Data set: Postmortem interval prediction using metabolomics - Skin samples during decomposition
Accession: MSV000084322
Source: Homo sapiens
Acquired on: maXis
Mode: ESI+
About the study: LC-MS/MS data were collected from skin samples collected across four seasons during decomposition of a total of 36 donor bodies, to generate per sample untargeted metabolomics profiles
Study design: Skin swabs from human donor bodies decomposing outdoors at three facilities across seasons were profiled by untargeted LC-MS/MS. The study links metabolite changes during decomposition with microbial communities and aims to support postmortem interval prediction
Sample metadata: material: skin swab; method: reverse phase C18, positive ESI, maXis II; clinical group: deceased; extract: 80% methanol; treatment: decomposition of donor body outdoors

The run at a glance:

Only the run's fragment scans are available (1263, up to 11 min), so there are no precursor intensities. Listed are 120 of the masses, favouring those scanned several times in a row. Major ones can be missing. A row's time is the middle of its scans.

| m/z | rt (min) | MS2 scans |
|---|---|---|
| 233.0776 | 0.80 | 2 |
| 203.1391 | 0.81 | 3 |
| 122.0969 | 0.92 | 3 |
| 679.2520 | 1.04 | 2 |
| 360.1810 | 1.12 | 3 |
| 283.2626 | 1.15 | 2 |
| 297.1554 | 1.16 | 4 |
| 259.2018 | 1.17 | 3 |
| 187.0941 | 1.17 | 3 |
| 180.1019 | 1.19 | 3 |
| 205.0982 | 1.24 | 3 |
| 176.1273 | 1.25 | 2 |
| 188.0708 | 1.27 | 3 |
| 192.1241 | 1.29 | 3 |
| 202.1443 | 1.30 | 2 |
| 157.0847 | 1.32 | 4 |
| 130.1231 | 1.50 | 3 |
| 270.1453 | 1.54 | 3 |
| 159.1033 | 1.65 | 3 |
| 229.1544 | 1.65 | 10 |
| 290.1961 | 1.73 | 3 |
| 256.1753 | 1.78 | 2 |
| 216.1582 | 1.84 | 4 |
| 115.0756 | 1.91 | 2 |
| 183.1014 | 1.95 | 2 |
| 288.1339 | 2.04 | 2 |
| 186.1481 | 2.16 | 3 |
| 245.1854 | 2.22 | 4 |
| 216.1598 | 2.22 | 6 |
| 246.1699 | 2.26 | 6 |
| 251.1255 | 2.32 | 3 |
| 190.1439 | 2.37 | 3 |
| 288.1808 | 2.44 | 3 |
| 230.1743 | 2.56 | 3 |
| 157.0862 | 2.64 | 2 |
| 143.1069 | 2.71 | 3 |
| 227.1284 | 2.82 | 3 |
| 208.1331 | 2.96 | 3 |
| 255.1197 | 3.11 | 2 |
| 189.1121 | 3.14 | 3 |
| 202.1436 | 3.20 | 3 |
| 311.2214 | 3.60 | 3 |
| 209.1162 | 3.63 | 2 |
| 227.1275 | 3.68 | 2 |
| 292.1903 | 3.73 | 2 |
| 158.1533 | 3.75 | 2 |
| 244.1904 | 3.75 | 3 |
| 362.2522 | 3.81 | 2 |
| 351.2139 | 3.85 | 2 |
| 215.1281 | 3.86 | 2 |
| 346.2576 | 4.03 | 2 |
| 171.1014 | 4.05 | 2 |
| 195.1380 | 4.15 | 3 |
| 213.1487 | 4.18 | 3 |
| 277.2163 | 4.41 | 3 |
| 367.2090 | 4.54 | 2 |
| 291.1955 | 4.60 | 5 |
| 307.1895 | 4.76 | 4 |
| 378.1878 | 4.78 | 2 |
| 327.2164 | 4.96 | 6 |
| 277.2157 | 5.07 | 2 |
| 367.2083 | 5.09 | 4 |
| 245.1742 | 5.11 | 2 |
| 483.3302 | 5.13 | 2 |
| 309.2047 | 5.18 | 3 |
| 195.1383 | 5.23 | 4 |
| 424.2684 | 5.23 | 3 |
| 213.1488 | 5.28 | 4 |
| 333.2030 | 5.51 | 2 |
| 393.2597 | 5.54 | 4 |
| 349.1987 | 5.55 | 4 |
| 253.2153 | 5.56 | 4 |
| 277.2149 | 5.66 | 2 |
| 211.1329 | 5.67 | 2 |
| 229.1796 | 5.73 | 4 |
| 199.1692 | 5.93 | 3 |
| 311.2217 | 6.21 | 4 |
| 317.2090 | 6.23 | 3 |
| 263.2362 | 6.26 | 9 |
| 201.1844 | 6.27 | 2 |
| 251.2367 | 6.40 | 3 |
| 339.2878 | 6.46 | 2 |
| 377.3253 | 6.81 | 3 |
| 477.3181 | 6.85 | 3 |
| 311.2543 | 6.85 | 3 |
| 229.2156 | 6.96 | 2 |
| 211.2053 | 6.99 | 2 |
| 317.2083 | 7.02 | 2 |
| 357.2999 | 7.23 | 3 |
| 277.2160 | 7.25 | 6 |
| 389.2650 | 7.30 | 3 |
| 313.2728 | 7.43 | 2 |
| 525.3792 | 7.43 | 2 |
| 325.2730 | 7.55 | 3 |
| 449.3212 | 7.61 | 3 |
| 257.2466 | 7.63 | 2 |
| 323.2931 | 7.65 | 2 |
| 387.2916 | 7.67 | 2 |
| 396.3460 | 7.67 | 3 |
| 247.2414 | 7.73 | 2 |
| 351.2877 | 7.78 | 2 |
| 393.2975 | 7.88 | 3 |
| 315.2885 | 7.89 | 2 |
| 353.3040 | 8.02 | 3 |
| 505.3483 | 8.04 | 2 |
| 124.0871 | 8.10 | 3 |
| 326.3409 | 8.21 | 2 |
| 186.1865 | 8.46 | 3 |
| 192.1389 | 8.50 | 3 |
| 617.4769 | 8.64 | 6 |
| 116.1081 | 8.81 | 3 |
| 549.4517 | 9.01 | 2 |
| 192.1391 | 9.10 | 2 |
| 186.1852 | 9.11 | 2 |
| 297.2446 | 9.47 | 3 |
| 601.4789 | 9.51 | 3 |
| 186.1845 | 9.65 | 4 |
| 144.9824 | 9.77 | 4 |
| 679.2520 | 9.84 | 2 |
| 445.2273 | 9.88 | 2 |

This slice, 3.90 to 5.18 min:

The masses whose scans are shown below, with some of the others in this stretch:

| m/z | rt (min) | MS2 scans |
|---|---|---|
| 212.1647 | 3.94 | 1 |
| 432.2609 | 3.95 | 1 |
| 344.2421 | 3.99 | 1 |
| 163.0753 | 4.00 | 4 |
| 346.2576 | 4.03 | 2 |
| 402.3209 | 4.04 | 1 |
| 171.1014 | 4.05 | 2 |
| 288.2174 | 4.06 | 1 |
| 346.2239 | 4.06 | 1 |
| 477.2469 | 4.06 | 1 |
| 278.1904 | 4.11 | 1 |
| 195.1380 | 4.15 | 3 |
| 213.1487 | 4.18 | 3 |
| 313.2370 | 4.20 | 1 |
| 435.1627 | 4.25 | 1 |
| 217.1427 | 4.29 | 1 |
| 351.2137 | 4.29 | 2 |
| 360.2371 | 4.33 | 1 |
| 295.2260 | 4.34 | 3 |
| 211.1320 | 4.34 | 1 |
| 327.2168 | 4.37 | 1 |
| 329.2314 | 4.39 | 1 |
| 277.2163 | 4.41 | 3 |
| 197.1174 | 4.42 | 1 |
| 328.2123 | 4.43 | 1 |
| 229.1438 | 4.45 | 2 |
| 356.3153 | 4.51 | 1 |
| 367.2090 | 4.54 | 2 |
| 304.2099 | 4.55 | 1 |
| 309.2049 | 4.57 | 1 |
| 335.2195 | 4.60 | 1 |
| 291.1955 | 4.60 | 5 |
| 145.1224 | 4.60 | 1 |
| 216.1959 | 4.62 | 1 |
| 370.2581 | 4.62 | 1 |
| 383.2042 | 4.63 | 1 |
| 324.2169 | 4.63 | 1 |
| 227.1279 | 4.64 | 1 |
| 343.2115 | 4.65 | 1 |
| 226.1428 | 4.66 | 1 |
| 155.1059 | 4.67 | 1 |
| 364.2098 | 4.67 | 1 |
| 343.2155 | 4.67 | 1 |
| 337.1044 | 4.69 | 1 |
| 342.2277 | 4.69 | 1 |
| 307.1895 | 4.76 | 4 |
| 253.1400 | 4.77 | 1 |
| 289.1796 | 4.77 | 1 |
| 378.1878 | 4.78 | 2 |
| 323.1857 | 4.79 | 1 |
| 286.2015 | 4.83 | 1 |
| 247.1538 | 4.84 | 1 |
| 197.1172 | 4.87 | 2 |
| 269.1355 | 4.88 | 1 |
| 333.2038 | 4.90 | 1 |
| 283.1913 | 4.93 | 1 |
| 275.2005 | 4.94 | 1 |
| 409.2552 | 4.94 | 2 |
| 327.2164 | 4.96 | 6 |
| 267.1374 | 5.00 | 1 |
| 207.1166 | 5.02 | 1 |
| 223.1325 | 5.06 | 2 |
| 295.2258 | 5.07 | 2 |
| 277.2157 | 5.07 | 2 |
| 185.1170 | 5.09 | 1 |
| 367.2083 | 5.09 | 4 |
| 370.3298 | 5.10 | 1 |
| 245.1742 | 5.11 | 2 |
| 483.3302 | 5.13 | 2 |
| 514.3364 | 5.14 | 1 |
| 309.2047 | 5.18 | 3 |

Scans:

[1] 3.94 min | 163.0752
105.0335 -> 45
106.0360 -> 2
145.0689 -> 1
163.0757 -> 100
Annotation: The ion is C10H11O2+. May be an in-source fragment.
Annotated peaks:
163.0757 C10H11O2+ precursor
105.0335 C7H5O+ (C3H6O lost)

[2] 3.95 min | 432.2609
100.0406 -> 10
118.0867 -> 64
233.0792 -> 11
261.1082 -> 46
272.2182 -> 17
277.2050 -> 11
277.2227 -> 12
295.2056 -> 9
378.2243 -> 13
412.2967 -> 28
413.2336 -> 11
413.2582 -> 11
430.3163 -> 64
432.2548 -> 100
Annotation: Small ions: 118.0867 C5H12NO2+, 100.0406 C4H6NO2+.

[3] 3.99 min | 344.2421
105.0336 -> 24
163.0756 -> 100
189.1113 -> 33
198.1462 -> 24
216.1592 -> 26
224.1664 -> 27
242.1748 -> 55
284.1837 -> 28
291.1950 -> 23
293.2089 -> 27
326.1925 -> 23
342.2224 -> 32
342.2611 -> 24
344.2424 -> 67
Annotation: Formula candidates: C18H34NO5+, score 0.41.

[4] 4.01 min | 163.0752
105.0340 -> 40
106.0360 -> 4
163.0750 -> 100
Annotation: The ion is C10H11O2+.
Ranked candidates:
Allyl benzoate, C=CCOC(=O)c1ccccc1 as [M+H]+ 0.38
Benzoylacetone, CC(=O)CC(=O)c1ccccc1 as [M+H]+ 0.11
3-hydroxypropyl benzoate, O=C(OCCCO)c1ccccc1 as [M+H-H2O]+ 0.06
not listed 0.45
Annotated peaks:
163.0750 C10H11O2+ precursor
105.0340 C7H5O+ (C3H6O lost)

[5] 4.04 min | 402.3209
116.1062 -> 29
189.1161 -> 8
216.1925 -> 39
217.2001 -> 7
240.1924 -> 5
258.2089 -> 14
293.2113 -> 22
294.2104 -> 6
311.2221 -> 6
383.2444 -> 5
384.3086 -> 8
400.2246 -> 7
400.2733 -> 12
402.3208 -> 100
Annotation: Neutral losses: H2O to 384.3086.

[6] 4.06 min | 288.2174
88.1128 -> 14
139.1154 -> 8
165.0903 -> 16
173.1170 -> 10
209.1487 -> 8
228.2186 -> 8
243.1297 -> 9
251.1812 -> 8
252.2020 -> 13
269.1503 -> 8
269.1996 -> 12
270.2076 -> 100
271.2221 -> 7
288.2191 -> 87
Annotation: Best ion formula, uncertain: C15H30NO4+.
Annotated peaks:
288.2191 C15H30NO4+ precursor
270.2076 C15H28NO3+ (H2O lost)
173.1170 C9H17O3+
88.1128 C5H14N+

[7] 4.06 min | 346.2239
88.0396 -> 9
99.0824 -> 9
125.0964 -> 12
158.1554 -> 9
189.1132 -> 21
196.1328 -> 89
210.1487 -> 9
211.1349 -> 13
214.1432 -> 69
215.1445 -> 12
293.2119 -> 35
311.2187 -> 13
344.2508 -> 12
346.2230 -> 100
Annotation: Best ion formula, uncertain: C17H32NO6+. The call may need more than this one scan.
Annotated peaks:
346.2230 C17H32NO6+ precursor
214.1432 C11H20NO3+
211.1349 C12H19O3+
210.1487 C12H20NO2+
196.1328 C11H18NO2+
189.1132 C9H17O4+
158.1554 C9H20NO+
125.0964 C8H13O+

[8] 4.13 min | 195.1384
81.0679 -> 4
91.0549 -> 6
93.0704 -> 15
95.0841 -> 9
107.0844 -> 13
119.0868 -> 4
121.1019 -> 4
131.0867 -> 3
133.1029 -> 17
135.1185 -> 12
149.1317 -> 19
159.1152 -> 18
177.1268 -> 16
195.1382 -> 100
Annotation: The ion is C12H19O2+.
Annotated peaks:
195.1382 C12H19O2+ precursor
177.1268 C12H17O+ (H2O lost)
159.1152 C12H15+ (2 H2O lost)
149.1317 C11H17+ (CH2O2 lost)
135.1185 C10H15+ (C2H4O2 lost)
133.1029 C10H13+ (C2H6O2 lost)
131.0867 C10H11+
121.1019 C9H13+ (C3H6O2 lost)
119.0868 C9H11+ (C3H8O2 lost)
107.0844 C8H11+ (C4H8O2 lost)
95.0841 C7H11+
93.0704 C7H9+
91.0549 C7H7+

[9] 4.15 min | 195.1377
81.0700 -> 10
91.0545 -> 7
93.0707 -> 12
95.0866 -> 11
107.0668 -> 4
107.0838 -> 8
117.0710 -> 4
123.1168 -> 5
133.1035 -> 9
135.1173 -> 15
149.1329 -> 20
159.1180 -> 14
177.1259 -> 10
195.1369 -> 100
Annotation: The ion is C12H19O2+.
Annotated peaks:
195.1369 C12H19O2+ precursor
177.1259 C12H17O+ (H2O lost)
159.1180 C12H15+ (2 H2O lost)
149.1329 C11H17+ (CH2O2 lost)
135.1173 C10H15+ (C2H4O2 lost)
123.1168 C9H15+ (C3H4O2 lost)
117.0710 C9H9+
107.0838 C8H11+ (C4H8O2 lost)
95.0866 C7H11+
93.0707 C7H9+
91.0545 C7H7+
81.0700 C6H9+

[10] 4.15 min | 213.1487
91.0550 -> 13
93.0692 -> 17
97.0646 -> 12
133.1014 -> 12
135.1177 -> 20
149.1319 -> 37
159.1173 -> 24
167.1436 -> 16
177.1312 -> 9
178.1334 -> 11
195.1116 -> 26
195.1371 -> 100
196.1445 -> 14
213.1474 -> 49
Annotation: The ion is C12H21O3+.
Annotated peaks:
213.1474 C12H21O3+ precursor
195.1371 C12H19O2+ (H2O lost)
167.1436 C11H19O+ (CH2O2 lost)
159.1173 C12H15+ (3 H2O lost)
149.1319 C11H17+ (CH2O2 + H2O lost)
135.1177 C10H15+ (C2H6O3 lost)
133.1014 C10H13+
97.0646 C6H9O+
93.0692 C7H9+
91.0550 C7H7+

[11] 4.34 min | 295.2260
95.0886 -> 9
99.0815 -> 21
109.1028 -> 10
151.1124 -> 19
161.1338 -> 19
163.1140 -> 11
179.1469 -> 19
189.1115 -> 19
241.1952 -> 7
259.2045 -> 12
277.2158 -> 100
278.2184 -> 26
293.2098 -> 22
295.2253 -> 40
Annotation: The ion is C18H31O3+. Likely class: Fatty Acyls.
Annotated peaks:
295.2253 C18H31O3+ precursor
277.2158 C18H29O2+ (H2O lost)
259.2045 C18H27O+ (2 H2O lost)
241.1952 C18H25+ (3 H2O lost)
161.1338 C12H17+
151.1124 C10H15O+
109.1028 C8H13+
99.0815 C6H11O+

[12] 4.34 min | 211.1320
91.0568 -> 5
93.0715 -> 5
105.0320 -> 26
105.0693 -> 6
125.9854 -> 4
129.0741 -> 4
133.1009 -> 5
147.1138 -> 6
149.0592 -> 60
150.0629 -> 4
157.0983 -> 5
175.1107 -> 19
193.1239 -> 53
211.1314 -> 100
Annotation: The ion is C12H19O3+.
Annotated peaks:
211.1314 C12H19O3+ precursor
193.1239 C12H17O2+ (H2O lost)
175.1107 C12H15O+ (2 H2O lost)
149.0592 C9H9O2+
133.1009 C10H13+ (C2H6O3 lost)
105.0693 C8H9+
105.0320 C7H5O+
93.0715 C7H9+

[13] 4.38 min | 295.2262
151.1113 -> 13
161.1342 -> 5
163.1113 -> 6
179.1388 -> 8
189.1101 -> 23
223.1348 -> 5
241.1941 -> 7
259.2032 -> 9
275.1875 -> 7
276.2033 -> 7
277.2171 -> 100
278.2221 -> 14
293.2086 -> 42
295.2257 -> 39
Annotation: Ion C18H31O3+, likely [M+H]+ of C18H30O3; structure open.
Annotated peaks:
295.2257 C18H31O3+ precursor
277.2171 C18H29O2+ (H2O lost)
259.2032 C18H27O+ (2 H2O lost)
241.1941 C18H25+ (3 H2O lost)
223.1348 C13H19O3+ (C5H12 lost)
163.1113 C11H15O+
161.1342 C12H17+
151.1113 C10H15O+

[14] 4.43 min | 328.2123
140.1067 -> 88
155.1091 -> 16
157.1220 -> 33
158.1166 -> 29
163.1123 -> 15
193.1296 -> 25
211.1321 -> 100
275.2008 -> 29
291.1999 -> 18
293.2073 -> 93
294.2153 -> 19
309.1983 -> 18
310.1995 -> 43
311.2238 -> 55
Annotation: Unknown.

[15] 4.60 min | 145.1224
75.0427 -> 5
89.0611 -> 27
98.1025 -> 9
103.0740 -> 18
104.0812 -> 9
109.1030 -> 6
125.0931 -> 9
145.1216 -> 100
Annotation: Ion C8H17O2+, likely [M+H]+ of C8H16O2; structure open.
Ranked candidates for C8H16O2 [M+H]+:
octanoate, CCCCCCCC(=O)O 0.23
6-Methylheptanoic acid, CC(C)CCCCC(=O)O 0.05
Methyl heptanoate, CCCCCCC(=O)OC 0.04
not listed 0.68
Annotated peaks:
145.1216 C8H17O2+ precursor
109.1030 C8H13+ (2 H2O lost)
103.0740 C5H11O2+ (C3H6 lost)
75.0427 C3H7O2+ (C5H10 lost)

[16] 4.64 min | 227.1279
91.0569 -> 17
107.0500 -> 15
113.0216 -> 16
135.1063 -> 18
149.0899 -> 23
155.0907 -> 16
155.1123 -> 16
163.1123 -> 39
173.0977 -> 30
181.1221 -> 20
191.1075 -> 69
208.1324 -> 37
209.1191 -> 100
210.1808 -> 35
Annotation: The ion is C12H19O4+.
Annotated peaks:
209.1191 C12H17O3+ (H2O lost)
191.1075 C12H15O2+ (2 H2O lost)
181.1221 C11H17O2+ (CH2O2 lost)
173.0977 C12H13O+ (3 H2O lost)
163.1123 C11H15O+ (CH2O2 + H2O lost)
113.0216 C5H5O3+
107.0500 C7H7O+

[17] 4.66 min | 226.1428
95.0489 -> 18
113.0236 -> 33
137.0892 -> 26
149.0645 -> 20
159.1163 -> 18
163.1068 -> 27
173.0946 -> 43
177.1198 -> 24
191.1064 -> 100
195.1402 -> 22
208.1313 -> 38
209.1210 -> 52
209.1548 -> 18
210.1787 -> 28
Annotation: Neutral losses: H2O to 208.1313, H2O + NH3 to 191.1064.

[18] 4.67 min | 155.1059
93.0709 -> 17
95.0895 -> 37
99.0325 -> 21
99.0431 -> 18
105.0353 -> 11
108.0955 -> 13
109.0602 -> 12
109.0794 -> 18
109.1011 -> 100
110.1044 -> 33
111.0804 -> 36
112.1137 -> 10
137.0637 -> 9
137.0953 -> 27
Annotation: Ion C9H15O2+, likely [M+H]+ of C9H14O2; structure open.
Ranked candidates for C9H14O2 [M+H]+:
5-pentyl-3H-furan-2-one, CCCCCC1=CCC(=O)O1 0.29
not listed 0.71
Annotated peaks:
137.0953 C9H13O+ (H2O lost)
111.0804 C7H11O+ (C2H4O lost)
109.1011 C8H13+ (CH2O2 lost)
99.0431 C5H7O2+ (C4H8 lost)
93.0709 C7H9+ (C2H6O2 lost)

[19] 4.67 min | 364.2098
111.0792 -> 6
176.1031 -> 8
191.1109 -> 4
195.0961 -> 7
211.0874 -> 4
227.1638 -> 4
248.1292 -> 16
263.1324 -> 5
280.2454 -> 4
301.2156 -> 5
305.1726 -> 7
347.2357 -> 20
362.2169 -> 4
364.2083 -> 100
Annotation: No annotation.

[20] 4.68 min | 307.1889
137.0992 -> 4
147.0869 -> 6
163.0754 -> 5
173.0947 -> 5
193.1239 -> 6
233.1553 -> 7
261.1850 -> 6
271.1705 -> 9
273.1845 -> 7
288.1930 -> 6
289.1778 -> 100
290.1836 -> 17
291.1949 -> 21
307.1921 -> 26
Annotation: Best ion formula, uncertain: C18H27O4+.
Annotated peaks:
307.1921 C18H27O4+ precursor
289.1778 C18H25O3+ (H2O lost)
271.1705 C18H23O2+ (2 H2O lost)
261.1850 C17H25O2+ (CH2O2 lost)
233.1553 C15H21O2+ (C3H6O2 lost)
193.1239 C12H17O2+
173.0947 C12H13O+
163.0754 C10H11O2+

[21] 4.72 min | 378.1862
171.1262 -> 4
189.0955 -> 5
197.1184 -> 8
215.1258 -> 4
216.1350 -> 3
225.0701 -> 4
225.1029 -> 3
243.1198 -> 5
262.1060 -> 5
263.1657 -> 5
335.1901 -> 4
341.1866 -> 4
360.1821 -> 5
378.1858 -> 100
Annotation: Neutral losses: C6H10O5 to 216.1350.

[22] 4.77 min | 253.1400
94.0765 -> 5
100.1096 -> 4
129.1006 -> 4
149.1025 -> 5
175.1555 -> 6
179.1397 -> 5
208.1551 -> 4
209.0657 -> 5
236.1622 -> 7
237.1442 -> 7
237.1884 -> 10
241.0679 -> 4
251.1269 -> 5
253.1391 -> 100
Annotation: Neutral losses: C2H2O3 to 179.1397.

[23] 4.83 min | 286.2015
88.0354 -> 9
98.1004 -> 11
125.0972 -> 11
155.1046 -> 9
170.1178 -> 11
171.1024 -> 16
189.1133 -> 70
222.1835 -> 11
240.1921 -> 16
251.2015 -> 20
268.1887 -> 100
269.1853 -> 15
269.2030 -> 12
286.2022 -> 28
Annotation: The ion is C15H28NO4+.
Annotated peaks:
286.2022 C15H28NO4+ precursor
268.1887 C15H26NO3+ (H2O lost)
222.1835 C14H24NO+ (CH2O2 + H2O lost)
189.1133 C9H17O4+ (C6H11N lost)
171.1024 C9H15O3+
170.1178 C9H16NO2+
125.0972 C8H13O+

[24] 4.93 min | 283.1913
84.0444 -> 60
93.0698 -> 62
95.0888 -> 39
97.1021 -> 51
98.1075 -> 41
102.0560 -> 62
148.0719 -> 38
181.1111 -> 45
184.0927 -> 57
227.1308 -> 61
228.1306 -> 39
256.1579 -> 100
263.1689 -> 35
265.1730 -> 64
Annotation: Neutral losses: C4H8 to 227.1308. Small ions: 97.1021 C7H13+.

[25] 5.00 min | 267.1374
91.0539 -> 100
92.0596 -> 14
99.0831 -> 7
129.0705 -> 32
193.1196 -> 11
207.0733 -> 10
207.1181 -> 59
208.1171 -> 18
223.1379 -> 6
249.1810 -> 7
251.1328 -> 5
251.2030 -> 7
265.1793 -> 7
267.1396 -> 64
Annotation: Ion C18H19O2+, likely [M+H]+ of C18H18O2; structure open.
Annotated peaks:
267.1396 C18H19O2+ precursor
207.1181 C16H15+ (C2H4O2 lost)
129.0705 C10H9+
91.0539 C7H7+

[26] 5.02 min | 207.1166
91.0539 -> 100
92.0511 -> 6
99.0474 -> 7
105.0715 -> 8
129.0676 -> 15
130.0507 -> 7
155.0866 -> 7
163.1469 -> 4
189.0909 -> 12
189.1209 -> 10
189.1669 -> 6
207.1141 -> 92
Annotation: Formula candidates: C16H15+, score 0.84. If C16H15+: assigned product ions: 155.0866 C12H11+, 105.0715 C8H9+, 91.0539 C7H7+.

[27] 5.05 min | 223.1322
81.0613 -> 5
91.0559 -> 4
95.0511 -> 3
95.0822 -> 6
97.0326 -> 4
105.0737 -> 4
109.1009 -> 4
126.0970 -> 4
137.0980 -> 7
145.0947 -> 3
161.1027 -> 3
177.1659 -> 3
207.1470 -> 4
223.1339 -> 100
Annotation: No annotation.

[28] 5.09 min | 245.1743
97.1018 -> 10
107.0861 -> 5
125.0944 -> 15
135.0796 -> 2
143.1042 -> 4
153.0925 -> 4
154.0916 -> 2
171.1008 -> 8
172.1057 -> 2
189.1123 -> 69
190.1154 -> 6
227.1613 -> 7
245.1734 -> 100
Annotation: Ion C13H25O4+, likely [M+H]+ of C13H24O4; structure open.
Annotated peaks:
245.1734 C13H25O4+ precursor
189.1123 C9H17O4+ (C4H8 lost)
171.1008 C9H15O3+ (C4H10O lost)
125.0944 C8H13O+
107.0861 C8H11+
97.1018 C7H13+

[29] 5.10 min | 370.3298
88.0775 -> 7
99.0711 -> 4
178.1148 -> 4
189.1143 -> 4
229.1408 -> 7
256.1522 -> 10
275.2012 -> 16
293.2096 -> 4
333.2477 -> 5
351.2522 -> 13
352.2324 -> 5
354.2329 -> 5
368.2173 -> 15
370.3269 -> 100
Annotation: Small ions: 88.0775 C4H10NO+.

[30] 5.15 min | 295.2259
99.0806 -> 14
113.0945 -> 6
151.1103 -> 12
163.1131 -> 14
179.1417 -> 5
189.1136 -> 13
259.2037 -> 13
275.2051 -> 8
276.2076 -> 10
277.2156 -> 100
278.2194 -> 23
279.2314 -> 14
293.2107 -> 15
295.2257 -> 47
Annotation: The ion is C18H31O3+.
Annotated peaks:
295.2257 C18H31O3+ precursor
277.2156 C18H29O2+ (H2O lost)
259.2037 C18H27O+ (2 H2O lost)
179.1417 C12H19O+
163.1131 C11H15O+
151.1103 C10H15O+
113.0945 C7H13O+
99.0806 C6H11O+

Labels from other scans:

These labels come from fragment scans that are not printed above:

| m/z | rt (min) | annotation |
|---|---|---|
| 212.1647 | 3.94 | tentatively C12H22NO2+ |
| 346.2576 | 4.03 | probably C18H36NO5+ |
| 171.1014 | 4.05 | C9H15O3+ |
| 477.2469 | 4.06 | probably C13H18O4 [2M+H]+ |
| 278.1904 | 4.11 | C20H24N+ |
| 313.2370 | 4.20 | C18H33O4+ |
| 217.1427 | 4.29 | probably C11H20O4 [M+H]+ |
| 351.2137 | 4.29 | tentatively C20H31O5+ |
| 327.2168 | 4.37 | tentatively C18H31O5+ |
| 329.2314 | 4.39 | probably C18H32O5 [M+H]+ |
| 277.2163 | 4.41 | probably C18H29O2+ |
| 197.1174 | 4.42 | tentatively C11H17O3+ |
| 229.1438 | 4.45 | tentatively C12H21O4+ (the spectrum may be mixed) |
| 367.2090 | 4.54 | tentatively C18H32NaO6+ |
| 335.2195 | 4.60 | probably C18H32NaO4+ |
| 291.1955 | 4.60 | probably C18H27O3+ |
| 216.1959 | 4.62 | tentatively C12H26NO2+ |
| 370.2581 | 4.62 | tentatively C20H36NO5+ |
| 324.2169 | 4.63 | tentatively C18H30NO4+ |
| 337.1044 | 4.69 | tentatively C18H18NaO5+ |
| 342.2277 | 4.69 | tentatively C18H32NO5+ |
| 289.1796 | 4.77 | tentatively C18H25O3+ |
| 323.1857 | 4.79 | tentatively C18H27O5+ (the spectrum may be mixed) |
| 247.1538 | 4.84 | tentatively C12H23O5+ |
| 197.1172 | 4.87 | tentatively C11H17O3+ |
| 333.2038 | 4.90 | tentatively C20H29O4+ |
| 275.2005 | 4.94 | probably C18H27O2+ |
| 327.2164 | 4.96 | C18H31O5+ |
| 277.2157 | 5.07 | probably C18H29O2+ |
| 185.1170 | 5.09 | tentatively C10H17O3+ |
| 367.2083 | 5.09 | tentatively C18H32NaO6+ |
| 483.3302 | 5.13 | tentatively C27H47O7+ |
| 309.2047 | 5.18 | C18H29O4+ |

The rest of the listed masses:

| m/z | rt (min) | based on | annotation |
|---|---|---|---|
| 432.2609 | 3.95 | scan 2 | unknown |
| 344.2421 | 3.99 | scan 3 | unknown |
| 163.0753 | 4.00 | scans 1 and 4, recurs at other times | C10H11O2+ (perhaps background, or a peak's tail) |
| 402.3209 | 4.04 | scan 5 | unknown |
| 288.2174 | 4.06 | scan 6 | tentatively C15H30NO4+ |
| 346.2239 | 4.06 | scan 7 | tentatively C17H32NO6+ |
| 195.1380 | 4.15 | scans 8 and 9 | C12H19O2+ |
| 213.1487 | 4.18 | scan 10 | C12H21O3+ |
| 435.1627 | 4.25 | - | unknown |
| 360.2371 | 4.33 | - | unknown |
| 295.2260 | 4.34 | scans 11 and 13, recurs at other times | probably C18H30O3 [M+H]+ (perhaps background, or a peak's tail) |
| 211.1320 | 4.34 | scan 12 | C12H19O3+ |
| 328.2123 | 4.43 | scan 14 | unknown |
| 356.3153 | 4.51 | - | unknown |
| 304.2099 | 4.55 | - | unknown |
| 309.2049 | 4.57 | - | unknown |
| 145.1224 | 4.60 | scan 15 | probably C8H16O2 [M+H]+ |
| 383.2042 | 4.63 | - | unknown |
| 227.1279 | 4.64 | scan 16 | C12H19O4+ |
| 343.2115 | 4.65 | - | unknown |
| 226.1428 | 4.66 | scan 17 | unknown |
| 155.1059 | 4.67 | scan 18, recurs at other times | probably C9H14O2 [M+H]+ (perhaps background, or a peak's tail) |
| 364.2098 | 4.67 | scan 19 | unknown |
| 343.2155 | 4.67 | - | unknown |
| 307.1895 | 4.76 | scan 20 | tentatively C18H27O4+ |
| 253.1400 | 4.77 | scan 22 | unknown |
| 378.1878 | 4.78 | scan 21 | unknown |
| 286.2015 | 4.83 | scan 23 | C15H28NO4+ |
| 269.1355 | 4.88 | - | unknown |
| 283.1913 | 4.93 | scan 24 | unknown |
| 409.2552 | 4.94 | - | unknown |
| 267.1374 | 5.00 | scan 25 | probably C18H18O2 [M+H]+ |
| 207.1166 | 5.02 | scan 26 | unknown |
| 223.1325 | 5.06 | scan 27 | unknown |
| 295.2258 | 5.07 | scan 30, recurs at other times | C18H31O3+ (perhaps background, or a peak's tail) |
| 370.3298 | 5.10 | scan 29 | unknown |
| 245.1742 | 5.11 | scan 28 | probably C13H24O4 [M+H]+ |
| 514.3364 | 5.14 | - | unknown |